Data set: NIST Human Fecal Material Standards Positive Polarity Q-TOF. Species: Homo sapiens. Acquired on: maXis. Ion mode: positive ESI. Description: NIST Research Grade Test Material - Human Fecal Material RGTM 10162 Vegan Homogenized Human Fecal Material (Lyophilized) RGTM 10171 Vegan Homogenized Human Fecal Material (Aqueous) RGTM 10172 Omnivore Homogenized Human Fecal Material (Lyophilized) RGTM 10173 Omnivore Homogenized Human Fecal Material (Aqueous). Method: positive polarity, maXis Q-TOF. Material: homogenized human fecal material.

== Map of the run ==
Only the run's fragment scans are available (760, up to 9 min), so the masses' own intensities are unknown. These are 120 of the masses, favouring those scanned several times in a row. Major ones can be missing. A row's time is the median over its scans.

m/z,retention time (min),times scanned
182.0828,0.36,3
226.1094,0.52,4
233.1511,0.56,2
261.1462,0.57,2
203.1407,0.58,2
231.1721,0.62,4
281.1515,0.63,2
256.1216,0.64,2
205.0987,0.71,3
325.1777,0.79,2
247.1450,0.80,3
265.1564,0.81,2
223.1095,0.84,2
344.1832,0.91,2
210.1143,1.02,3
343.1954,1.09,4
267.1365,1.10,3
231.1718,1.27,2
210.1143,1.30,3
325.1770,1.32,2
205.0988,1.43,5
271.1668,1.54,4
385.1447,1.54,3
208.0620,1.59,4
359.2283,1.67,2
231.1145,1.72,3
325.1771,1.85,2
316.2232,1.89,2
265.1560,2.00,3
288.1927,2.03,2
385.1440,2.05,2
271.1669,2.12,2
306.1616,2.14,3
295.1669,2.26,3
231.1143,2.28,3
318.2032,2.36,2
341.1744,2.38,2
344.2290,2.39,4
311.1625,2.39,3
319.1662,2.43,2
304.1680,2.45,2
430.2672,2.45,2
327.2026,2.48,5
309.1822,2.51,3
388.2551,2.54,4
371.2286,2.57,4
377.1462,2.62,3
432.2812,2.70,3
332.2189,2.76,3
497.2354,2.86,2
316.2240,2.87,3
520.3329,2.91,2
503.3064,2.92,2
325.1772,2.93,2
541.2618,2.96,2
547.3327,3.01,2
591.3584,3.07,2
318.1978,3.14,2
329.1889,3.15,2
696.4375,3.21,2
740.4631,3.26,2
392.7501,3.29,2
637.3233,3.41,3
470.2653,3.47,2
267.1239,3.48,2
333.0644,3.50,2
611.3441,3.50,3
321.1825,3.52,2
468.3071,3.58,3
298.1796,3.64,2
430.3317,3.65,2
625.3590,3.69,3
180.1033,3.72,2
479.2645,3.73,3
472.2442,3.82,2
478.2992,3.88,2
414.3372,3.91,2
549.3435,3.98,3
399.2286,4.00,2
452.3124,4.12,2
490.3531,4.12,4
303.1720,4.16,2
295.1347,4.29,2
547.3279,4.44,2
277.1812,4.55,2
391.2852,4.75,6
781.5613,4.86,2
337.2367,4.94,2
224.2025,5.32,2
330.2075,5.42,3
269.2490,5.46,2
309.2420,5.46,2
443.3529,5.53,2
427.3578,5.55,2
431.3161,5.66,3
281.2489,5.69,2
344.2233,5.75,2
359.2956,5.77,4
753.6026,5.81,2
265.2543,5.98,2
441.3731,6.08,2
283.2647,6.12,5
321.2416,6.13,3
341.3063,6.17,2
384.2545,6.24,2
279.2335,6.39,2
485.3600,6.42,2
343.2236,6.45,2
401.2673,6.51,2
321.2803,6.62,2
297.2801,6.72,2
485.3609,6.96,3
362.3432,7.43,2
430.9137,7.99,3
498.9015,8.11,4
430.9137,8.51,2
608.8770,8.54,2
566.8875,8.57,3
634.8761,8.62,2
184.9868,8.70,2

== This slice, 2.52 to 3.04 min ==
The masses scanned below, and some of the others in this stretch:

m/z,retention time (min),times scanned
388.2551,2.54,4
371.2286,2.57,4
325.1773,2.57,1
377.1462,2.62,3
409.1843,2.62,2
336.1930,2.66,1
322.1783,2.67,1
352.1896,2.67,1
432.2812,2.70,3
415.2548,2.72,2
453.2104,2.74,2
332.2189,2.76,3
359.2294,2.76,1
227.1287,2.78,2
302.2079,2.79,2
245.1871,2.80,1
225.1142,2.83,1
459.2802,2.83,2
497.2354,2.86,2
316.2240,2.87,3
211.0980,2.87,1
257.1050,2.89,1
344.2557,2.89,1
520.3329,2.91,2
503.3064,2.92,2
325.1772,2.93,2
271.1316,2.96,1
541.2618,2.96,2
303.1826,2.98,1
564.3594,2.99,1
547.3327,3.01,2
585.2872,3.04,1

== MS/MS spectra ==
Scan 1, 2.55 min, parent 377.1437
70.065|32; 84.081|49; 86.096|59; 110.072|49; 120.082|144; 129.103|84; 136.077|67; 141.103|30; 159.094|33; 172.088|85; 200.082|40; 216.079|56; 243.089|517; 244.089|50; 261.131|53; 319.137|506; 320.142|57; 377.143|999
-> Tentatively Riboflavin, Cc1cc2nc3c(=O)[nH]c(=O)nc-3n(CC(O)C(O)C(O)CO)c2cc1C (C17H20N4O6, [M+H]+). A better scan would help confirm this.
Ranked candidates for C17H20N4O6 [M+H]+:
Riboflavin, Cc1cc2nc3c(=O)[nH]c(=O)nc-3n(CC(O)C(O)C(O)CO)c2cc1C (0.51)
Cc1cc2nc3[nH]c(=O)n(CC(O)C(O)C(O)CO)c(=O)c3nc2cc1C (0.07)
Cc1cc2nc(-c3nnco3)c(=O)n(CC(O)C(O)C(O)CO)c2cc1C (0.06)
Cc1cccc2c1nc1c(=O)n(C)c(=O)nc-1n2CC(O)C(O)C(O)CO (0.05)
something else (0.31)

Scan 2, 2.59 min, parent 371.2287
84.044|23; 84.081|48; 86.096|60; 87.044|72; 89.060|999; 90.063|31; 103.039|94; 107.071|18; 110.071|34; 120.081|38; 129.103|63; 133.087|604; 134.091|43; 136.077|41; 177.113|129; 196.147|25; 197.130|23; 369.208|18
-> [M+H]+ of C16H34O9, probably Octaethylene glycol, OCCOCCOCCOCCOCCOCCOCCOCCO. Likely class: Organooxygen compounds.
Ranked candidates for C16H34O9 [M+H]+:
Octaethylene glycol, OCCOCCOCCOCCOCCOCCOCCOCCO (0.89)
something else (0.11)

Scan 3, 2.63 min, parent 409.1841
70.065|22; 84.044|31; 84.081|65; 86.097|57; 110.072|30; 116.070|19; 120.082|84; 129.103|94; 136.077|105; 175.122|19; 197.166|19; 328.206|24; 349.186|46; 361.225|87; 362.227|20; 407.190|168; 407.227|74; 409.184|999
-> Comes out with scan 2, and together they fit one molecule, C16H34O9, as [M+H]+ there and [M+K]+ here. Without that clue: Small ions: 116.070 C5H10NO2+, 86.097 C5H12N+, 84.081 C5H10N+, 70.065 C4H8N+. Formula: undetermined. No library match.

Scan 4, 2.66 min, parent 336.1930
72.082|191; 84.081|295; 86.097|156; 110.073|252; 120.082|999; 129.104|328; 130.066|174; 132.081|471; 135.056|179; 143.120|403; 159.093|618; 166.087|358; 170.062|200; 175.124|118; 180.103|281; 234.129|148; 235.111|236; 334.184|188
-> Ion C17H26N3O4+, likely [M+H]+ of C17H25N3O4; structure open.
Ranked candidates for C17H25N3O4 [M+H]+:
Gly-Leu-Phe, CC(C)CC(NC(=O)CN)C(=O)NC(Cc1ccccc1)C(=O)O (0.14)
Ala-Val-Phe, CC(N)C(=O)NC(C(=O)NC(Cc1ccccc1)C(=O)O)C(C)C (0.06)
Val-Ala-Phe, CC(NC(=O)C(N)C(C)C)C(=O)NC(Cc1ccccc1)C(=O)O (0.06)
Leu-Gly-Phe, CC(C)CC(N)C(=O)NCC(=O)NC(Cc1ccccc1)C(=O)O (0.03)
something else (0.71)

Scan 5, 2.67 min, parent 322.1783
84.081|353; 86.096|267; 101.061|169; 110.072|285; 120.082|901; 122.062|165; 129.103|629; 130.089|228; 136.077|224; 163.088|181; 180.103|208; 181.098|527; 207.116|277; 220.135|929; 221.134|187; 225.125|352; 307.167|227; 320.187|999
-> Ion C16H24N3O4+, likely [M+H]+ of C16H23N3O4; structure open.

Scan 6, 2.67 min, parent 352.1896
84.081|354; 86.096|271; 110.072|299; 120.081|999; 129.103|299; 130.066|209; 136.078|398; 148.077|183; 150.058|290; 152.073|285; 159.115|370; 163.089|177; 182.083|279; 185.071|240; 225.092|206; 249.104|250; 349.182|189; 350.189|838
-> Ion C17H26N3O5+, likely [M+H]+ of C17H25N3O5; structure open.

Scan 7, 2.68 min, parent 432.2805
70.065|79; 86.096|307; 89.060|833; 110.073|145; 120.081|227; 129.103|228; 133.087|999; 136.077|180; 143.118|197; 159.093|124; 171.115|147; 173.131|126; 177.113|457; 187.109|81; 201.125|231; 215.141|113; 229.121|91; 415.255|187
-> Composition C18H42NO10+; not identified further.

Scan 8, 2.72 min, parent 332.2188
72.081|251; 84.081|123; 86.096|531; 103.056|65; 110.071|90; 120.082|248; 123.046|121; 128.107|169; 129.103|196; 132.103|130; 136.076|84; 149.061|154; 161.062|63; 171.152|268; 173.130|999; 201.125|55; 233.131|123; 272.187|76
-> Ion C15H30N3O5+, likely [M+H]+ of C15H29N3O5; structure open.

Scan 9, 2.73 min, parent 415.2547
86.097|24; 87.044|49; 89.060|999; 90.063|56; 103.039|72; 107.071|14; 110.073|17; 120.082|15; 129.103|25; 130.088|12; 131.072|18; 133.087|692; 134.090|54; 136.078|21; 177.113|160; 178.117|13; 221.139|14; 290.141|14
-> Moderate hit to Nonaethylene glycol, OCCOCCOCCOCCOCCOCCOCCOCCOCCO; C18H38O10 as [M+H]+. The formula is firmer than the structure. Class: Organooxygen compounds.

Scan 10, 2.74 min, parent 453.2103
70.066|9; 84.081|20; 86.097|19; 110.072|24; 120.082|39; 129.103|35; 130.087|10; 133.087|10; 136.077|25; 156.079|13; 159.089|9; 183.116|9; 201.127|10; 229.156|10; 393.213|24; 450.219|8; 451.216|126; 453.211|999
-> Elutes with scan 9, and the two masses fit one molecule, C18H38O10, as [M+H]+ there and [M+K]+ here. Without that clue: Losses from the precursor: C12H20O10 to 129.103. Small ions: 86.097 C5H12N+, 84.081 C5H10N+, 70.066 C4H8N+. Formula: undetermined. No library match.

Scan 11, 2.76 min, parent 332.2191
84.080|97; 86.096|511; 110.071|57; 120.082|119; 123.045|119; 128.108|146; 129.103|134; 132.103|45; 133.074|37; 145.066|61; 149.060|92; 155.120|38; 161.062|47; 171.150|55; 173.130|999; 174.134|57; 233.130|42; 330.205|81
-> Ion C15H30N3O5+, likely [M+H]+ of C15H29N3O5; structure open. A better scan would help confirm this.
Ranked candidates for C15H29N3O5 [M+H]+:
Ser-Ile-Ile, CCC(C)C(NC(=O)C(NC(=O)C(N)CO)C(C)CC)C(=O)O (0.05)
Ser-Ile-Leu, CCC(C)C(NC(=O)C(N)CO)C(=O)NC(CC(C)C)C(=O)O (0.03)
Ser-Leu-Leu, CC(C)CC(NC(=O)C(CC(C)C)NC(=O)C(N)CO)C(=O)O (0.03)
something else (0.89)

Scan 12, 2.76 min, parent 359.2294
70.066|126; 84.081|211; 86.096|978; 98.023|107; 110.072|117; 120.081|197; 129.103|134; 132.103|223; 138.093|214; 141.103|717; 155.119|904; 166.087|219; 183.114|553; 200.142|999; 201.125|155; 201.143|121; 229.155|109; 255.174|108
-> [M+H]+ of C16H30N4O5; a weak lead is Asn-Ile-Leu, CCC(C)C(NC(=O)C(N)CC(N)=O)C(=O)NC(CC(C)C)C(=O)O or something close to it. Likely class: Polypeptides.

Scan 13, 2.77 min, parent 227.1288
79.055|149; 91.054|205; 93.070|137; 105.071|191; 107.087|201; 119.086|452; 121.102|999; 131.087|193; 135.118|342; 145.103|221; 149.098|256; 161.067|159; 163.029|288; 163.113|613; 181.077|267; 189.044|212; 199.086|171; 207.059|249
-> Losses from the precursor: CH2O2 + H2O to 163.113. Ion C12H19O4+, likely [M+H]+ of C12H18O4; structure open.
Ranked candidates for C12H18O4 [M+H]+:
12-hydroxyjasmonic acid, O=C(O)CC1CCC(=O)C1CC=CCCO (0.15)
5-[4-(5-oxooxolan-2-yl)butyl]oxolan-2-one, O=C1CCC(CCCCC2CCC(=O)O2)O1 (0.10)
3-(2-oxo-1-oxaspiro[4.5]decan-4-yl)propanoic acid, O=C(O)CCC1CC(=O)OC12CCCCC2 (0.03)
something else (0.72)

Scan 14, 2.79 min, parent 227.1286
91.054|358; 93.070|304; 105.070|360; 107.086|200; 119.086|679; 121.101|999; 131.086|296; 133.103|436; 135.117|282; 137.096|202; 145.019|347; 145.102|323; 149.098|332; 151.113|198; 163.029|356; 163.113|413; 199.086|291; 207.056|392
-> Losses from the precursor: CH2O2 + H2O to 163.113. Ion C12H19O4+, likely [M+H]+ of C12H18O4; structure open.

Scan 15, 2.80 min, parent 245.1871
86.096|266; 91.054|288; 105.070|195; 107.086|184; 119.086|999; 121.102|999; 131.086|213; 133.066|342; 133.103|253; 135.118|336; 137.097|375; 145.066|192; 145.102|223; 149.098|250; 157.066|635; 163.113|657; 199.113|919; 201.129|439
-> Ion C12H25N2O3+, likely [M+H]+ of C12H24N2O3; structure open. Likely class: Carboxylic acids and derivatives. A better scan would help confirm this.

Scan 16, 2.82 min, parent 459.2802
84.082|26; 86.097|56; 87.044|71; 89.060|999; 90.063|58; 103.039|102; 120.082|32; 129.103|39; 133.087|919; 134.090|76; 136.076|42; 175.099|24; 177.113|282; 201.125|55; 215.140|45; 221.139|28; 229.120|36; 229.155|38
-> [M+H]+ of C20H42O11, probably decaethylene glycol, OCCOCCOCCOCCOCCOCCOCCOCCOCCOCCO. Likely class: Organooxygen compounds.
Ranked candidates for C20H42O11 [M+H]+:
decaethylene glycol, OCCOCCOCCOCCOCCOCCOCCOCCOCCOCCO (0.87)
something else (0.13)

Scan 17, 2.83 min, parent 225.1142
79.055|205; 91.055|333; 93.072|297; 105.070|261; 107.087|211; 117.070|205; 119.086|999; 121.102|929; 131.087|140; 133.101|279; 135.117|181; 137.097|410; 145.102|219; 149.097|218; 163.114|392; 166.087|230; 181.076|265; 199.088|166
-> Composition C12H17O4+; not identified further.

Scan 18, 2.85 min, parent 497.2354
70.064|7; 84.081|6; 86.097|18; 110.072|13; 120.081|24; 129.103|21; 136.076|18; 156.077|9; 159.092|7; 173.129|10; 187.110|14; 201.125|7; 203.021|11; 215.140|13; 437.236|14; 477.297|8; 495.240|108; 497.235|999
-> Comes out with scan 16, and the two masses fit one molecule, C20H42O11, as [M+H]+ there and [M+K]+ here. Without that clue: Small ions: 86.097 C5H12N+, 84.081 C5H10N+, 70.064 C4H8N+. Formula: undetermined. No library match.

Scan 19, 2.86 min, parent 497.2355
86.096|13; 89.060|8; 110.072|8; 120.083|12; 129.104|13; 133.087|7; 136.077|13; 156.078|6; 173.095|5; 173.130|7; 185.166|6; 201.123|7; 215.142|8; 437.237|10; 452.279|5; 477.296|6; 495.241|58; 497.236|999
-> Elutes with scan 16, and together they fit one molecule, C20H42O11, as [M+H]+ there and [M+K]+ here. Without that clue: Losses from the precursor: C12H20O10 to 173.130. Small ions: 89.060 C4H9O2+, 86.096 C5H12N+. Formula: undetermined. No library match.

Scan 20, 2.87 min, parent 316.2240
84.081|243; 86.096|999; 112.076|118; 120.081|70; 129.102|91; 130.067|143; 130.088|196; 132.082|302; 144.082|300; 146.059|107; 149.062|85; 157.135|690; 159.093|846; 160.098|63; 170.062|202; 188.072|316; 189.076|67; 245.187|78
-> Ion formula probably C15H30N3O4+.

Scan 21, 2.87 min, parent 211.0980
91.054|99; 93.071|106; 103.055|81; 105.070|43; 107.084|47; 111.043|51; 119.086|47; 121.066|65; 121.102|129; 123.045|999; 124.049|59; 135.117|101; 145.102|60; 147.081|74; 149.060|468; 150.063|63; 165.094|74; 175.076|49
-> Tentatively O=C(O)CCCCc1cc(O)cc(O)c1 (C11H14O4, [M+H]+).
Ranked candidates for C11H14O4 [M+H]+:
O=C(O)CCCCc1cc(O)cc(O)c1 (0.55)
5-34DiHydroxyPhenylValeric acid, O=C(O)CCCCc1ccc(O)c(O)c1 (0.06)
something else (0.39)

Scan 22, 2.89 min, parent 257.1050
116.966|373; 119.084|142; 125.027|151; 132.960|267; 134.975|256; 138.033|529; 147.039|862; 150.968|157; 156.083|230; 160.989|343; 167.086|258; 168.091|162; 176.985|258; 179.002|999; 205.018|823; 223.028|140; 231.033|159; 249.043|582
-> Reads as metal adduct ion.

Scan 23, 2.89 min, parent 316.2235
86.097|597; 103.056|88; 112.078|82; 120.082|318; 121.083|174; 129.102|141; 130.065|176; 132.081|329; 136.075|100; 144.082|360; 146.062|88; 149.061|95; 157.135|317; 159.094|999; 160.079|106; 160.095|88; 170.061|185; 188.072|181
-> Ion formula probably C15H30N3O4+.

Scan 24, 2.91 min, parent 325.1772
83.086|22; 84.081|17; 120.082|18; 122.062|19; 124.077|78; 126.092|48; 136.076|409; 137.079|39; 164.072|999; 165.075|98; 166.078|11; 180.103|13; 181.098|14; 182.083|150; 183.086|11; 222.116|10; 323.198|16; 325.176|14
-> Ion formula probably C16H25N2O5+. This spectrum alone may not be enough to confirm it.

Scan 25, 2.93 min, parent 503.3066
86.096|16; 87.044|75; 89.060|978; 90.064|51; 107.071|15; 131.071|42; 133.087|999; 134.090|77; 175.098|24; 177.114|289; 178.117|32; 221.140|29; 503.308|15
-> Level 2: undecaethylene glycol | C22H46O12 | [M+H]+ | OCCOCCOCCOCCOCCOCCOCCOCCOCCOCCOCCO. (Organic oxygen compounds > Organooxygen compounds)

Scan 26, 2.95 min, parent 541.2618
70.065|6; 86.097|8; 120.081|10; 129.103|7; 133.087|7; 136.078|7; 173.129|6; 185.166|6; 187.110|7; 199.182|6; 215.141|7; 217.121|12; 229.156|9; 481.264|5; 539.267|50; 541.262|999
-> Appears at about the same time as scan 25, and together they fit one molecule, C22H46O12, as [M+H]+ there and [M+K]+ here. From this scan alone: Small ions: 86.097 C5H12N+, 70.065 C4H8N+. Formula: undetermined. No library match.

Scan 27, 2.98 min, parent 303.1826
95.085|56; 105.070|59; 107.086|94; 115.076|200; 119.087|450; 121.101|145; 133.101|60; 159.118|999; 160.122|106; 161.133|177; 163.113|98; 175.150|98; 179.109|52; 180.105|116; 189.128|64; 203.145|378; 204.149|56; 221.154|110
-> Ion formula probably C15H27O6+.

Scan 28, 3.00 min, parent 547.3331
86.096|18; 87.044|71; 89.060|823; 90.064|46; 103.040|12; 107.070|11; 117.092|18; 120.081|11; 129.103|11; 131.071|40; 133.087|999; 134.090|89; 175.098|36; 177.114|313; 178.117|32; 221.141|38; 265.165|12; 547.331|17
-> [M+H]+ of C24H50O13, probably dodecaethylene glycol, OCCOCCOCCOCCOCCOCCOCCOCCOCCOCCOCCOCCO. Likely class: Organooxygen compounds.
Ranked candidates for C24H50O13 [M+H]+:
dodecaethylene glycol, OCCOCCOCCOCCOCCOCCOCCOCCOCCOCCOCCOCCO (0.83)
something else (0.17)

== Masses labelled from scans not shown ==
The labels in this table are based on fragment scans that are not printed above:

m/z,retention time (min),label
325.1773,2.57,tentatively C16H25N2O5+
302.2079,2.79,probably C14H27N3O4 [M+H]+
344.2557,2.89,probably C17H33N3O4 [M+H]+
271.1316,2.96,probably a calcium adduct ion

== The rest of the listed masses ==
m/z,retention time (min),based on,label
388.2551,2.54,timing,"probably [M+NH4]+ of the molecule that gives 371.2286 (likely Octaethylene glycol), usually a lab contaminant"
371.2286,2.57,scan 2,"likely Octaethylene glycol, C16H34O9 [M+H]+, usually a lab contaminant"
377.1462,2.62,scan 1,"tentatively Riboflavin, C17H20N4O6 [M+H]+"
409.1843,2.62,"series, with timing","probably [M+K]+ of the molecule that gives 371.2286 (likely Octaethylene glycol), usually a lab contaminant"
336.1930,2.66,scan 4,probably C17H25N3O4 [M+H]+
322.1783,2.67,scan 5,probably C16H23N3O4 [M+H]+
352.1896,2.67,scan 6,probably C17H25N3O5 [M+H]+
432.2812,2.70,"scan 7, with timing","probably [M+NH4]+ of the molecule that gives 415.2548 (tentatively Nonaethylene glycol or an isomer), usually a lab contaminant"
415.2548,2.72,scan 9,"tentatively Nonaethylene glycol or an isomer, C18H38O10 [M+H]+, usually a lab contaminant"
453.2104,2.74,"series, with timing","probably [M+K]+ of the molecule that gives 415.2548 (tentatively Nonaethylene glycol or an isomer), usually a lab contaminant"
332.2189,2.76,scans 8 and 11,probably C15H29N3O5 [M+H]+
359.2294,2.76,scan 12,"tentatively Asn-Ile-Leu or an isomer, C16H30N4O5 [M+H]+"
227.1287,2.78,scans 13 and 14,probably C12H18O4 [M+H]+
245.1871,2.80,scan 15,probably C12H24N2O3 [M+H]+
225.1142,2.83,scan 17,C12H17O4+
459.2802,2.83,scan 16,"likely decaethylene glycol, C20H42O11 [M+H]+, usually a lab contaminant"
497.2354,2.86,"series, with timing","probably [M+K]+ of the molecule that gives 459.2802 (likely decaethylene glycol), usually a lab contaminant"
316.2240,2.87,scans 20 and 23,tentatively C15H30N3O4+
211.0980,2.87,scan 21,"tentatively O=C(O)CCCCc1cc(O)cc(O)c1, C11H14O4 [M+H]+"
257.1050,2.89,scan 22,probably a metal adduct ion
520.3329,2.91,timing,"probably [M+NH4]+ of the molecule that gives 503.3064 (putatively undecaethylene glycol), usually a lab contaminant"
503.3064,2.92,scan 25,"putatively undecaethylene glycol, C22H46O12 [M+H]+, usually a lab contaminant"
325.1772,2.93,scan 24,tentatively C16H25N2O5+
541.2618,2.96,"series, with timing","probably [M+K]+ of the molecule that gives 503.3064 (putatively undecaethylene glycol), usually a lab contaminant"
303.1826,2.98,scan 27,tentatively C15H27O6+
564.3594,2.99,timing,"probably [M+NH4]+ of the molecule that gives 547.3327 (likely dodecaethylene glycol), usually a lab contaminant"
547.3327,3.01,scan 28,"likely dodecaethylene glycol, C24H50O13 [M+H]+, usually a lab contaminant"
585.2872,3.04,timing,"probably [M+K]+ of the molecule that gives 547.3327 (likely dodecaethylene glycol), usually a lab contaminant"

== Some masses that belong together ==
- At 2.57 min, 3 masses probably come from one molecule, likely Octaethylene glycol (C16H34O9), usually a lab contaminant: 371.2286 [M+H]+, 388.2551 [M+NH4]+ and 409.1843 [M+K]+.
- At 2.72 min, 3 masses probably come from one molecule, tentatively Nonaethylene glycol or an isomer (C18H38O10), usually a lab contaminant: 415.2548 [M+H]+, 432.2812 [M+NH4]+ and 453.2104 [M+K]+.
- At 2.83 min, 2 masses probably come from one molecule, likely decaethylene glycol (C20H42O11), usually a lab contaminant: 459.2802 [M+H]+ and 497.2354 [M+K]+.
- At 2.92 min, 3 masses probably come from one molecule, putatively undecaethylene glycol (C22H46O12), usually a lab contaminant: 503.3064 [M+H]+, 520.3329 [M+NH4]+ and 541.2618 [M+K]+.
- At 3.01 min, 3 masses probably come from one molecule, likely dodecaethylene glycol (C24H50O13), usually a lab contaminant: 547.3327 [M+H]+, 564.3594 [M+NH4]+ and 585.2872 [M+K]+.